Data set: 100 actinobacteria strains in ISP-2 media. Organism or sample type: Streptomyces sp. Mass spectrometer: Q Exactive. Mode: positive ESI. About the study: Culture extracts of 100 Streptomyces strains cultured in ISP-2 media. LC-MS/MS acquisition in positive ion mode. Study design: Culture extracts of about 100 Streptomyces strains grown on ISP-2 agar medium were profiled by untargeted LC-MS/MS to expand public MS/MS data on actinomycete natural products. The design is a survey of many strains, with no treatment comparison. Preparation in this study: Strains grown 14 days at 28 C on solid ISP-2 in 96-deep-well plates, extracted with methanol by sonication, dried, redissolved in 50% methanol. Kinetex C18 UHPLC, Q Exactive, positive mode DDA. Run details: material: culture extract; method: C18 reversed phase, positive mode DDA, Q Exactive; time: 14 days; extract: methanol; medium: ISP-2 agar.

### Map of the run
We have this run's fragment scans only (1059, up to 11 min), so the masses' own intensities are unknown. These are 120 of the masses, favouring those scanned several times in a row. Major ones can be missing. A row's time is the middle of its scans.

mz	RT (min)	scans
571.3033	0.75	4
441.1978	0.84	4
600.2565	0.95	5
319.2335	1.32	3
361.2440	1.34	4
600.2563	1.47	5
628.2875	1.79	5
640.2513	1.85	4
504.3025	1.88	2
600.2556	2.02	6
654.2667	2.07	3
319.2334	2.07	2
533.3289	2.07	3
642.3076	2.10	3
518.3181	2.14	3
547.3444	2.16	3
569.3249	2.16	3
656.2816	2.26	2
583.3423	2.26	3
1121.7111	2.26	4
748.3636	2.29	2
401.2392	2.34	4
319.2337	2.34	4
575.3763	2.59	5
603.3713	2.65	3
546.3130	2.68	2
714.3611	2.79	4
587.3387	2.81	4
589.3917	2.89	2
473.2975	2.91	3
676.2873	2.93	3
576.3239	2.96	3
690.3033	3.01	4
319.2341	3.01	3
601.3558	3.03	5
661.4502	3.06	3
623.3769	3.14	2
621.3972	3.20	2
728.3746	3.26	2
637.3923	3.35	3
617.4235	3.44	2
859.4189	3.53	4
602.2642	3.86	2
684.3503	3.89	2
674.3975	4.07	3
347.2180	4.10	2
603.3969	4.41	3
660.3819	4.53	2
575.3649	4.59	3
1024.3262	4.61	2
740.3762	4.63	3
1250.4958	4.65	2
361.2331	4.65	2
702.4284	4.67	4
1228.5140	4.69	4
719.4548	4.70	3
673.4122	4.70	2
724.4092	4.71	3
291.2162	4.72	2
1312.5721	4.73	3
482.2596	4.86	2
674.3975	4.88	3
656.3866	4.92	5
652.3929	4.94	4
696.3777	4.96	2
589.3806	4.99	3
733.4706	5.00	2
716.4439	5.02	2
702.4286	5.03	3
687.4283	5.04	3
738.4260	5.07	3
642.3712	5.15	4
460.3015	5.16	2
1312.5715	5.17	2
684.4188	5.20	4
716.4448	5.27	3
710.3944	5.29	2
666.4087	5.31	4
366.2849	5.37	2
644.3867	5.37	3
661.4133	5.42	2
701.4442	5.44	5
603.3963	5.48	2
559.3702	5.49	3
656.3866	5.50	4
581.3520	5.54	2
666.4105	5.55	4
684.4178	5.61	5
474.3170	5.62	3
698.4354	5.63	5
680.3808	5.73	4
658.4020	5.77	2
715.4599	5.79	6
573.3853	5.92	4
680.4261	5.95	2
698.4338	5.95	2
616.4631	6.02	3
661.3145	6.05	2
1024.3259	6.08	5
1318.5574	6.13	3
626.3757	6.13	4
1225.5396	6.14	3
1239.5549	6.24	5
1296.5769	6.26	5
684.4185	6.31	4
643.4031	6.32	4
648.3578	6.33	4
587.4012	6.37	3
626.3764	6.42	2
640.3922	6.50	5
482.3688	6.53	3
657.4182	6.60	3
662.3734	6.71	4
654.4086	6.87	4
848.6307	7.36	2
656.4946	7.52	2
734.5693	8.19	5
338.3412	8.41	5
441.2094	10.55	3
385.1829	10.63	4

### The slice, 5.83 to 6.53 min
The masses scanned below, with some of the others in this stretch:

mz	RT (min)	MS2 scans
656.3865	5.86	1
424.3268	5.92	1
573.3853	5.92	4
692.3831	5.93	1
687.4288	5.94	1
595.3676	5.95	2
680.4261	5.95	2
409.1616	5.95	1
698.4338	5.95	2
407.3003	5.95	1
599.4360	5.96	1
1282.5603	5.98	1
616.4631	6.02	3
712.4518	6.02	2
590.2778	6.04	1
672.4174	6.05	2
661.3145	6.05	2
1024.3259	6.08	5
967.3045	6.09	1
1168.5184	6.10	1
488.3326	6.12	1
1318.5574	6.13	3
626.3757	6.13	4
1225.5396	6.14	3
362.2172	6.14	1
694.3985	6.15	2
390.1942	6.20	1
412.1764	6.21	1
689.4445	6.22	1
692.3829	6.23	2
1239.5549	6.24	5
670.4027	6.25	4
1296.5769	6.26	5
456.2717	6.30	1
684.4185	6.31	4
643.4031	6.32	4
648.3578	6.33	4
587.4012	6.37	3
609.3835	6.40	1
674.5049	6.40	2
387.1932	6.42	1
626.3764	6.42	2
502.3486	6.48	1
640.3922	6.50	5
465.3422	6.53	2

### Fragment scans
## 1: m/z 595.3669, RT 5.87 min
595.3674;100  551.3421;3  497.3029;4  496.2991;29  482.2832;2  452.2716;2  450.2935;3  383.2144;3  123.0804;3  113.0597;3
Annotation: Likely formula C28H52N4O8 ([M+Na]+, ion C28H52N4NaO8+).
Peak formulas, by exact mass: m/z 595.3674 C28H52N4NaO8+ precursor; m/z 496.2991 C23H43N3NaO7+ loss of C5H9NO; m/z 482.2832 C22H41N3NaO7+; m/z 452.2716 C21H39N3NaO6+; m/z 450.2935 C22H41N3NaO5+; m/z 123.0804 C8H11O+; m/z 113.0597 C6H9O2+

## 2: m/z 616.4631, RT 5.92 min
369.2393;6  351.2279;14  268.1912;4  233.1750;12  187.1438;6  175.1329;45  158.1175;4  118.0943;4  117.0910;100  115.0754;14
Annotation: PPG (10), CC(O)COC(C)COC(C)COC(C)COC(C)COC(C)COC(C)COC(C)COC(C)COC(C)CO or a close isomer (C30H62O11, [M+NH4]+). Class: Organooxygen compounds.
Candidates for C30H62O11 [M+NH4]+, with the chance of each: PPG (10), CC(O)COC(C)COC(C)COC(C)COC(C)COC(C)COC(C)COC(C)COC(C)COC(C)CO (46%); CC(O)COC(C)COC(C)COC(C)COC(C)COCC(C)OCC(C)OCC(C)OCC(C)OCC(C)O (10%); none of these (44%)
Peak formulas, by exact mass: m/z 233.1750 C12H25O4+; m/z 175.1329 C9H19O3+; m/z 117.0910 C6H13O2+; m/z 115.0754 C6H11O2+

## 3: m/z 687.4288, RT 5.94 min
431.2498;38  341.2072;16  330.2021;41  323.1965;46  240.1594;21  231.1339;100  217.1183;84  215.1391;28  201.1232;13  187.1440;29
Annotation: Likely formula C32H55N5O10 ([M+NH4]+, ion C32H59N6O10+).
Peak formulas, by exact mass: m/z 431.2498 C19H35N4O7+; m/z 330.2021 C15H28N3O5+; m/z 240.1594 C13H22NO3+; m/z 231.1339 C10H19N2O4+; m/z 217.1183 C9H17N2O4+; m/z 215.1391 C10H19N2O3+; m/z 187.1440 C9H19N2O2+

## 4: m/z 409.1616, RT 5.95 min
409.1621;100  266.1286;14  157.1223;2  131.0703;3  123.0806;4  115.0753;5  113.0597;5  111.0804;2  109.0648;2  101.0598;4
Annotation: Best ion formula, uncertain: C22H26NaO6+. Another ion of the same compound would help confirm this.
Peak formulas, by exact mass: m/z 409.1621 C22H26NaO6+ precursor; m/z 266.1286 C16H19NaO2+•; m/z 157.1223 C9H17O2+; m/z 131.0703 C6H11O3+; m/z 123.0806 C8H11O+; m/z 115.0753 C6H11O2+; m/z 113.0597 C6H9O2+; m/z 111.0804 C7H11O+; m/z 109.0648 C7H9O+; m/z 101.0598 C5H9O2+

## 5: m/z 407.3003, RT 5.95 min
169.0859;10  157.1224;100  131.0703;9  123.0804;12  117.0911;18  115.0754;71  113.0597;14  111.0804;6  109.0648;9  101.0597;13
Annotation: Best ion formula, uncertain: C21H43O7+.
Peak formulas, by exact mass: m/z 169.0859 C9H13O3+; m/z 157.1224 C9H17O2+; m/z 131.0703 C6H11O3+; m/z 123.0804 C8H11O+; m/z 117.0911 C6H13O2+; m/z 115.0754 C6H11O2+; m/z 113.0597 C6H9O2+; m/z 111.0804 C7H11O+; m/z 109.0648 C7H9O+; m/z 101.0597 C5H9O2+

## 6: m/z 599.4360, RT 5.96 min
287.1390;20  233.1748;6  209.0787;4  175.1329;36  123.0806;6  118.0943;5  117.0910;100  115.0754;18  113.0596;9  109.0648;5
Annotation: Appears at about the same time as scan 2, and the two masses fit one molecule, C30H62O11, as [M+NH4]+ there and [M+H]+ here. [M+H]+ of C30H62O11; probably PPG (10), CC(O)COC(C)COC(C)COC(C)COC(C)COC(C)COC(C)COC(C)COC(C)COC(C)CO or a near isomer. Class: Organooxygen compounds.
Candidates for C30H62O11 [M+H]+, with the chance of each: PPG (10), CC(O)COC(C)COC(C)COC(C)COC(C)COC(C)COC(C)COC(C)COC(C)COC(C)CO (50%); none of these (50%)
Peak formulas, by exact mass: m/z 233.1748 C12H25O4+; m/z 175.1329 C9H19O3+; m/z 123.0806 C8H11O+; m/z 117.0910 C6H13O2+; m/z 115.0754 C6H11O2+; m/z 113.0596 C6H9O2+; m/z 109.0648 C7H9O+

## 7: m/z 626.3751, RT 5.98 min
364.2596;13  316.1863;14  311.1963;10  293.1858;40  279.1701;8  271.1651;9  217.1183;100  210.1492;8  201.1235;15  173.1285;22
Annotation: Likely formula C30H51N5O9 ([M+H]+, ion C30H52N5O9+).
Peak formulas, by exact mass: m/z 364.2596 C20H34N3O3+; m/z 316.1863 C14H26N3O5+; m/z 311.1963 C16H27N2O4+; m/z 293.1858 C16H25N2O3+; m/z 279.1701 C15H23N2O3+; m/z 271.1651 C13H23N2O4+; m/z 217.1183 C9H17N2O4+; m/z 210.1492 C12H20NO2+; m/z 173.1285 C8H17N2O2+

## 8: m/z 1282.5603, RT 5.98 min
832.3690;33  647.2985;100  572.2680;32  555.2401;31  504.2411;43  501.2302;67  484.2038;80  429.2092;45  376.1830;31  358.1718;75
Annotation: No formula scored well. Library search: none.

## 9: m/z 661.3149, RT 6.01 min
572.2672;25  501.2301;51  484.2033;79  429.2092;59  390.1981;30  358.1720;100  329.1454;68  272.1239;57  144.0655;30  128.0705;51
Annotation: Likely formula C26H44N8O12 ([M+H]+, ion C26H45N8O12+). Class: Carboxylic acids and derivatives.
Peak formulas, by exact mass: m/z 572.2672 C23H38N7O10+ loss of C3H7NO2; m/z 501.2301 C20H33N6O9+; m/z 484.2033 C20H30N5O9+; m/z 272.1239 C11H18N3O5+; m/z 144.0655 C6H10NO3+; m/z 128.0705 C6H10NO2+

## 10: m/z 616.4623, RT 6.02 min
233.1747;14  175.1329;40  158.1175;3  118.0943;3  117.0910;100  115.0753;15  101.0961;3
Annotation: PPG (10), CC(O)COC(C)COC(C)COC(C)COC(C)COC(C)COC(C)COC(C)COC(C)COC(C)CO or a close isomer (C30H62O11, [M+NH4]+). Class: Organooxygen compounds.
Candidates for C30H62O11 [M+NH4]+, with the chance of each: PPG (10), CC(O)COC(C)COC(C)COC(C)COC(C)COC(C)COC(C)COC(C)COC(C)COC(C)CO (48%); CC(O)COC(C)COC(C)COC(C)COC(C)COCC(C)OCC(C)OCC(C)OCC(C)OCC(C)O (10%); none of these (42%)
Peak formulas, by exact mass: m/z 233.1747 C12H25O4+; m/z 175.1329 C9H19O3+; m/z 117.0910 C6H13O2+; m/z 115.0753 C6H11O2+

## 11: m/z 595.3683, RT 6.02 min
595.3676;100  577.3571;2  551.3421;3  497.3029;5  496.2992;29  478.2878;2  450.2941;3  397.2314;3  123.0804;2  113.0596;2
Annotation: Likely formula C28H52N4O8 ([M+Na]+, ion C28H52N4NaO8+).
Peak formulas, by exact mass: m/z 595.3676 C28H52N4NaO8+ precursor; m/z 577.3571 C28H50N4NaO7+ loss of H2O; m/z 496.2992 C23H43N3NaO7+ loss of C5H9NO; m/z 478.2878 C23H41N3NaO6+; m/z 397.2314 C18H34N2NaO6+; m/z 123.0804 C8H11O+; m/z 113.0596 C6H9O2+

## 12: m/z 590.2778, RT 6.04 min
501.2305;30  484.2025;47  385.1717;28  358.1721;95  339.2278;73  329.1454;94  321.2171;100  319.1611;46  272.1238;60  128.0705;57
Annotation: By mass alone: 128.0705 C6H10NO2+. No formula scored well. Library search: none.

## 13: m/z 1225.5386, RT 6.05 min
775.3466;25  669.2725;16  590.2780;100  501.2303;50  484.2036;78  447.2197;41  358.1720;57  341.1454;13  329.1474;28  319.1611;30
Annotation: No formula scored well. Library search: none.

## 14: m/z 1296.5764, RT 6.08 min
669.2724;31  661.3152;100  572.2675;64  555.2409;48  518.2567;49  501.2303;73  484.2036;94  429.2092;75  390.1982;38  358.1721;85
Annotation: No formula scored well. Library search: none.

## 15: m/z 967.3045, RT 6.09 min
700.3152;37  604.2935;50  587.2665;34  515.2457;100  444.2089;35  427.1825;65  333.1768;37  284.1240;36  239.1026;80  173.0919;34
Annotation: By mass alone: 173.0919 C7H13N2O3+. No formula scored well. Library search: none.

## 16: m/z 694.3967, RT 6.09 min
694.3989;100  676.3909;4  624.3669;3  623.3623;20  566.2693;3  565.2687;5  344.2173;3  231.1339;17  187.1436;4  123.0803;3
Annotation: By mass alone: 123.0803 C8H11O+. No formula scored well. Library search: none.

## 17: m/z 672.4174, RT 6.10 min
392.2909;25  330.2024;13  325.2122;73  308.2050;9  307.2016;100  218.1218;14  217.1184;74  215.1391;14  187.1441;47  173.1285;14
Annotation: By mass alone: 173.1285 C8H17N2O2+. No formula scored well. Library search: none.

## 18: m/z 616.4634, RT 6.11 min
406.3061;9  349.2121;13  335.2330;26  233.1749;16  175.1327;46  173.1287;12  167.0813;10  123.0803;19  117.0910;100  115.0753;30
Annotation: [M+NH4]+ of C30H62O11; a weak lead is PPG (10), CC(O)COC(C)COC(C)COC(C)COC(C)COC(C)COC(C)COC(C)COC(C)COC(C)CO or something close to it.
Candidates for C30H62O11 [M+NH4]+, with the chance of each: PPG (10), CC(O)COC(C)COC(C)COC(C)COC(C)COC(C)COC(C)COC(C)COC(C)COC(C)CO (14%); none of these (86%)
Peak formulas, by exact mass: m/z 233.1749 C12H25O4+; m/z 175.1327 C9H19O3+; m/z 123.0803 C8H11O+; m/z 117.0910 C6H13O2+; m/z 115.0753 C6H11O2+

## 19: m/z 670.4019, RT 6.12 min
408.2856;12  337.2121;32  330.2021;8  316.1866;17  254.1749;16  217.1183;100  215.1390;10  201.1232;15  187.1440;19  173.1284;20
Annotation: Best ion formula, uncertain: C32H56N5O10+.
Peak formulas, by exact mass: m/z 408.2856 C22H38N3O4+; m/z 337.2121 C18H29N2O4+; m/z 330.2021 C15H28N3O5+; m/z 316.1866 C14H26N3O5+; m/z 254.1749 C14H24NO3+; m/z 217.1183 C9H17N2O4+; m/z 215.1390 C10H19N2O3+; m/z 187.1440 C9H19N2O2+; m/z 173.1284 C8H17N2O2+

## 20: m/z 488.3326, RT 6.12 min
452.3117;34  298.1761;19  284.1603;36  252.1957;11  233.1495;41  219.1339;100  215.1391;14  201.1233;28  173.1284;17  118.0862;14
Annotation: Best ion formula, uncertain: C24H46N3O7+.
Peak formulas, by exact mass: m/z 452.3117 C24H42N3O5+ loss of 2 H2O; m/z 298.1761 C14H24N3O4+; m/z 284.1603 C13H22N3O4+; m/z 252.1957 C15H26NO2+; m/z 233.1495 C10H21N2O4+; m/z 219.1339 C9H19N2O4+; m/z 215.1391 C10H19N2O3+; m/z 173.1284 C8H17N2O2+; m/z 118.0862 C5H12NO2+

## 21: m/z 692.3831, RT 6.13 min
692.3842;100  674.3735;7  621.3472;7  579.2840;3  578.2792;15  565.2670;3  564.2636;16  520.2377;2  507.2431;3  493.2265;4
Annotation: Best ion formula, uncertain: C32H55N5NaO10+. Another ion of the same compound would help confirm this.
Peak formulas, by exact mass: m/z 692.3842 C32H55N5NaO10+ precursor; m/z 674.3735 C32H53N5NaO9+ loss of H2O; m/z 578.2792 C25H41N5NaO9+; m/z 564.2636 C24H39N5NaO9+; m/z 520.2377 C22H35N5NaO8+; m/z 493.2265 C21H34N4NaO8+

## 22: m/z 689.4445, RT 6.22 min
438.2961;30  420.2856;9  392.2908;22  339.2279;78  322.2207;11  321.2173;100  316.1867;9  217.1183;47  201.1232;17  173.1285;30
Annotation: By mass alone: 173.1285 C8H17N2O2+. No formula scored well. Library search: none.

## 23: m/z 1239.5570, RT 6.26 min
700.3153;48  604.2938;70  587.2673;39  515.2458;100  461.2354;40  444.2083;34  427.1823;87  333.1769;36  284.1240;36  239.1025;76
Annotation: No formula scored well. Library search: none.

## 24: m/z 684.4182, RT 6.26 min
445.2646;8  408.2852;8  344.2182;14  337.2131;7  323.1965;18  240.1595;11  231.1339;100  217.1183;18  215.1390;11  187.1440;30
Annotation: No formula scored well. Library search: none.

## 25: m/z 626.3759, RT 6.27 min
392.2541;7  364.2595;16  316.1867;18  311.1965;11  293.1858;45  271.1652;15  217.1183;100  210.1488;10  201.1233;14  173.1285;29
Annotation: Likely formula C30H51N5O9 ([M+H]+, ion C30H52N5O9+).
Peak formulas, by exact mass: m/z 392.2541 C21H34N3O4+; m/z 364.2595 C20H34N3O3+; m/z 316.1867 C14H26N3O5+; m/z 311.1965 C16H27N2O4+; m/z 293.1858 C16H25N2O3+; m/z 271.1652 C13H23N2O4+; m/z 217.1183 C9H17N2O4+; m/z 210.1488 C12H20NO2+; m/z 173.1285 C8H17N2O2+

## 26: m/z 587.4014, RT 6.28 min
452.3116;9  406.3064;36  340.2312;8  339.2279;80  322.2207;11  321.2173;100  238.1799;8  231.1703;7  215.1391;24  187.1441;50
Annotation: Likely formula C29H54N4O8 ([M+H]+, ion C29H55N4O8+).
Peak formulas, by exact mass: m/z 452.3116 C24H42N3O5+; m/z 406.3064 C23H40N3O3+; m/z 339.2279 C18H31N2O4+; m/z 321.2173 C18H29N2O3+; m/z 238.1799 C14H24NO2+; m/z 231.1703 C11H23N2O3+; m/z 215.1391 C10H19N2O3+; m/z 187.1441 C9H19N2O2+

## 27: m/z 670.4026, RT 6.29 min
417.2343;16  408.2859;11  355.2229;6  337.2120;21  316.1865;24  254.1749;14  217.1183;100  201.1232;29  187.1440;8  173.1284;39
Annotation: Best ion formula, uncertain: C32H56N5O10+. A better scan would help confirm this.
Peak formulas, by exact mass: m/z 417.2343 C18H33N4O7+; m/z 408.2859 C22H38N3O4+; m/z 355.2229 C18H31N2O5+; m/z 337.2120 C18H29N2O4+; m/z 316.1865 C14H26N3O5+; m/z 254.1749 C14H24NO3+; m/z 217.1183 C9H17N2O4+; m/z 187.1440 C9H19N2O2+; m/z 173.1284 C8H17N2O2+

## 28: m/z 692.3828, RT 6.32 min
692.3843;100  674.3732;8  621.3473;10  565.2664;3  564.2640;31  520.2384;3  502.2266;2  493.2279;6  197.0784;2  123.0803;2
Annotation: Losses from the precursor: H2O to 674.3732. By mass alone: 123.0803 C8H11O+. No formula scored well. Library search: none.

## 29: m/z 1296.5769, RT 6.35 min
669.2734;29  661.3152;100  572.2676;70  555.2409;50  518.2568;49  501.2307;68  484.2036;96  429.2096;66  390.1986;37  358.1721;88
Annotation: No formula scored well. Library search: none.

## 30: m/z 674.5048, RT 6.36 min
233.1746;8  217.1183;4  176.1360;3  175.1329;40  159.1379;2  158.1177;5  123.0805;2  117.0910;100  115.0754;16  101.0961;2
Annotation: Tentatively PPG (11), CC(O)COC(C)COC(C)COC(C)COC(C)COC(C)COC(C)COC(C)COC(C)COC(C)COC(C)CO (C33H68O12, [M+NH4]+). Class: Organooxygen compounds.
Candidates for C33H68O12 [M+NH4]+, with the chance of each: PPG (11), CC(O)COC(C)COC(C)COC(C)COC(C)COC(C)COC(C)COC(C)COC(C)COC(C)COC(C)CO (69%); none of these (31%)
Peak formulas, by exact mass: m/z 233.1746 C12H25O4+; m/z 175.1329 C9H19O3+; m/z 158.1177 C8H16NO2+; m/z 117.0910 C6H13O2+; m/z 115.0754 C6H11O2+

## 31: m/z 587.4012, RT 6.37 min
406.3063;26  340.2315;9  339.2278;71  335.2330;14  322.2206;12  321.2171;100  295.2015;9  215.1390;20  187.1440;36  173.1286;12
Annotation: Likely formula C29H54N4O8 ([M+H]+, ion C29H55N4O8+).
Peak formulas, by exact mass: m/z 406.3063 C23H40N3O3+; m/z 339.2278 C18H31N2O4+; m/z 335.2330 C19H31N2O3+; m/z 321.2171 C18H29N2O3+; m/z 295.2015 C16H27N2O3+; m/z 215.1390 C10H19N2O3+; m/z 187.1440 C9H19N2O2+; m/z 173.1286 C8H17N2O2+

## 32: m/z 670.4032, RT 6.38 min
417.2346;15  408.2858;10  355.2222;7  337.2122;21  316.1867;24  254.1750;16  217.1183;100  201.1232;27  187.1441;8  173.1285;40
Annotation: Best ion formula, uncertain: C32H56N5O10+. A better scan would help confirm this.
Peak formulas, by exact mass: m/z 417.2346 C18H33N4O7+; m/z 408.2858 C22H38N3O4+; m/z 355.2222 C18H31N2O5+; m/z 337.2122 C18H29N2O4+; m/z 316.1867 C14H26N3O5+; m/z 254.1750 C14H24NO3+; m/z 217.1183 C9H17N2O4+; m/z 187.1441 C9H19N2O2+; m/z 173.1285 C8H17N2O2+

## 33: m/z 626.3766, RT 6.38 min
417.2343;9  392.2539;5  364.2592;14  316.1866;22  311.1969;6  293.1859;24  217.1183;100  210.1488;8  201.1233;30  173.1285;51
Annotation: Likely formula C30H51N5O9 ([M+H]+, ion C30H52N5O9+).
Peak formulas, by exact mass: m/z 417.2343 C18H33N4O7+; m/z 392.2539 C21H34N3O4+; m/z 364.2592 C20H34N3O3+; m/z 316.1866 C14H26N3O5+; m/z 311.1969 C16H27N2O4+; m/z 293.1859 C16H25N2O3+; m/z 217.1183 C9H17N2O4+; m/z 210.1488 C12H20NO2+; m/z 173.1285 C8H17N2O2+

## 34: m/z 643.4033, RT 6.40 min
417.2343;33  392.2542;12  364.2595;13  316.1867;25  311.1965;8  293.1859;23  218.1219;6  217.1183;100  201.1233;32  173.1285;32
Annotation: Best ion formula, uncertain: C30H55N6O9+. Another ion of the same compound would help confirm this.
Peak formulas, by exact mass: m/z 417.2343 C18H33N4O7+; m/z 392.2542 C21H34N3O4+; m/z 364.2595 C20H34N3O3+; m/z 316.1867 C14H26N3O5+; m/z 293.1859 C16H25N2O3+; m/z 217.1183 C9H17N2O4+; m/z 173.1285 C8H17N2O2+

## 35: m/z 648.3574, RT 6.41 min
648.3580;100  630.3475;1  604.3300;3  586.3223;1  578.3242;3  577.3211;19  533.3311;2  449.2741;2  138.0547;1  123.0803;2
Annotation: Likely formula C30H51N5O9 ([M+Na]+, ion C30H51N5NaO9+). Another ion of the same compound would help confirm this.
Peak formulas, by exact mass: m/z 648.3580 C30H51N5NaO9+ precursor; m/z 630.3475 C30H49N5NaO8+ loss of H2O; m/z 604.3300 C28H47N5NaO8+ loss of C2H4O; m/z 138.0547 C7H8NO2+; m/z 123.0803 C8H11O+

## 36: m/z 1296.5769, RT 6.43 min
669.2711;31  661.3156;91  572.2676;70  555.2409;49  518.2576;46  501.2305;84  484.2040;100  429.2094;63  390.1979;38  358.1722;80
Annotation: No formula scored well. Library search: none.

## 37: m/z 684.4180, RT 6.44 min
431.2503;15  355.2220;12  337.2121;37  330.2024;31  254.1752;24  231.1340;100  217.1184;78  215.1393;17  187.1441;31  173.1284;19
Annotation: Best ion formula, uncertain: C33H58N5O10+.
Peak formulas, by exact mass: m/z 431.2503 C19H35N4O7+; m/z 355.2220 C18H31N2O5+; m/z 337.2121 C18H29N2O4+; m/z 330.2024 C15H28N3O5+; m/z 254.1752 C14H24NO3+; m/z 231.1340 C10H19N2O4+; m/z 217.1184 C9H17N2O4+; m/z 215.1393 C10H19N2O3+; m/z 187.1441 C9H19N2O2+; m/z 173.1284 C8H17N2O2+

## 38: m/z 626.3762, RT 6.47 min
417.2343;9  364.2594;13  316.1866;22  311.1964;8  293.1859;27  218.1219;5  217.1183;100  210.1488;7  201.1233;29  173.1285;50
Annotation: Likely formula C30H51N5O9 ([M+H]+, ion C30H52N5O9+).
Peak formulas, by exact mass: m/z 417.2343 C18H33N4O7+; m/z 364.2594 C20H34N3O3+; m/z 316.1866 C14H26N3O5+; m/z 311.1964 C16H27N2O4+; m/z 293.1859 C16H25N2O3+; m/z 217.1183 C9H17N2O4+; m/z 210.1488 C12H20NO2+; m/z 173.1285 C8H17N2O2+

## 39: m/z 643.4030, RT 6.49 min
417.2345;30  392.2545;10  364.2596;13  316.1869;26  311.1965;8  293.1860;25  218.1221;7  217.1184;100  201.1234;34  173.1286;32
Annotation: Appears at about the same time as scan 35, and the two masses fit one molecule, C30H51N5O9, as [M+Na]+ there and [M+NH4]+ here. So this ion is probably C30H55N6O9+.
Peak formulas, by exact mass: m/z 417.2345 C18H33N4O7+; m/z 392.2545 C21H34N3O4+; m/z 364.2596 C20H34N3O3+; m/z 316.1869 C14H26N3O5+; m/z 293.1860 C16H25N2O3+; m/z 217.1184 C9H17N2O4+; m/z 173.1286 C8H17N2O2+

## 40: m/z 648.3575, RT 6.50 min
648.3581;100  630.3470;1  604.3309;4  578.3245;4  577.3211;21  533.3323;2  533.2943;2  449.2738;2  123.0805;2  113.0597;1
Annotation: Likely formula C30H51N5O9 ([M+Na]+, ion C30H51N5NaO9+). Another ion of the same compound would help confirm this.
Peak formulas, by exact mass: m/z 648.3581 C30H51N5NaO9+ precursor; m/z 630.3470 C30H49N5NaO8+ loss of H2O; m/z 604.3309 C28H47N5NaO8+ loss of C2H4O; m/z 533.2943 C25H42N4NaO7+; m/z 123.0805 C8H11O+; m/z 113.0597 C6H9O2+

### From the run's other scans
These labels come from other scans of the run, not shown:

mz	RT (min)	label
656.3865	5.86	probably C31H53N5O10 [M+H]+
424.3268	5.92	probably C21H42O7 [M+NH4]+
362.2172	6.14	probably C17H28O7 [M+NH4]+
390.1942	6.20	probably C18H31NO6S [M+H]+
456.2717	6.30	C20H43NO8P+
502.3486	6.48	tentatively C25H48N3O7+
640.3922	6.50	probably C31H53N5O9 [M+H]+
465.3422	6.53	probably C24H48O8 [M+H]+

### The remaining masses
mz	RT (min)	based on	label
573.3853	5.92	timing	probably [M+H]+ of the molecule that gives 595.3676 (C28H52N4O8)
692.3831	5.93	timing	probably [M+Na]+ of the molecule that gives 687.4288 (C32H55N5O10)
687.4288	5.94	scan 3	probably C32H55N5O10 [M+NH4]+
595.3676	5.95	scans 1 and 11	probably C28H52N4O8 [M+Na]+
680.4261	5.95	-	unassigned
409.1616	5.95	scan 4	tentatively C22H26NaO6+
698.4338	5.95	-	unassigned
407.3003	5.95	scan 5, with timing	probably [M+H]+ of the molecule that gives 424.3268 (C21H42O7)
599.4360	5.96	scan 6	likely PPG (10) or an isomer, C30H62O11 [M+H]+, usually a lab contaminant
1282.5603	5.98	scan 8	unassigned
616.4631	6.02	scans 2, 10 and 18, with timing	probably [M+NH4]+ of the molecule that gives 599.4360 (likely PPG (10) or an isomer), usually a lab contaminant
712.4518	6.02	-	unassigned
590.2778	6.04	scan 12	unassigned
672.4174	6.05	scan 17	unassigned
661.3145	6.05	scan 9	probably C26H44N8O12 [M+H]+
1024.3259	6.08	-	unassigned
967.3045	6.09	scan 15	unassigned
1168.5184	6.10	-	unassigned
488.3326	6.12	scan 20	tentatively C24H46N3O7+
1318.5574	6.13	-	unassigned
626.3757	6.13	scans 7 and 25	probably C30H51N5O9 [M+H]+
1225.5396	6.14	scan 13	unassigned
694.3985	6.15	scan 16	unassigned
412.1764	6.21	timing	probably [M+Na]+ of the molecule that gives 390.1942 (C18H31NO6S)
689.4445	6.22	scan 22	unassigned
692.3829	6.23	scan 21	tentatively C32H55N5NaO10+
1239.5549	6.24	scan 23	unassigned
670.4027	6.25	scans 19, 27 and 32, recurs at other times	tentatively C32H56N5O10+ (perhaps background, or a peak's tail)
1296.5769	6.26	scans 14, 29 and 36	unassigned
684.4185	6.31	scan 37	tentatively C33H58N5O10+
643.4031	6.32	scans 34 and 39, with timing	probably [M+NH4]+ of the molecule that gives 648.3578 (C30H51N5O9)
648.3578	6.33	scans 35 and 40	probably C30H51N5O9 [M+Na]+
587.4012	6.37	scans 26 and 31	probably C29H54N4O8 [M+H]+
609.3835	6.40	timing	probably [M+Na]+ of the molecule that gives 587.4012 (C29H54N4O8)
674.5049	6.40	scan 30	tentatively PPG (11), C33H68O12 [M+NH4]+, usually a lab contaminant
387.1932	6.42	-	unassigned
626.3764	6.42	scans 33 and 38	probably C30H51N5O9 [M+H]+

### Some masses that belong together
- At 5.92 min, 2 masses probably come from one molecule, C21H42O7: 424.3268 [M+NH4]+ and 407.3003 [M+H]+.
- At 5.94 min, 2 masses probably come from one molecule, C32H55N5O10: 687.4288 [M+NH4]+ and 692.3831 [M+Na]+.
- At 5.95 min, 2 masses probably come from one molecule, C28H52N4O8: 595.3676 [M+Na]+ and 573.3853 [M+H]+.
- At 5.96 min, 2 masses probably come from one molecule, likely PPG (10) or an isomer (C30H62O11), usually a lab contaminant: 599.4360 [M+H]+ and 616.4631 [M+NH4]+.
- At 6.20 min, 2 masses probably come from one molecule, C18H31NO6S: 390.1942 [M+H]+ and 412.1764 [M+Na]+.
- At 6.33 min, 2 masses probably come from one molecule, C30H51N5O9: 648.3578 [M+Na]+ and 643.4031 [M+NH4]+.
- At 6.37 min, 2 masses probably come from one molecule, C29H54N4O8: 587.4012 [M+H]+ and 609.3835 [M+Na]+.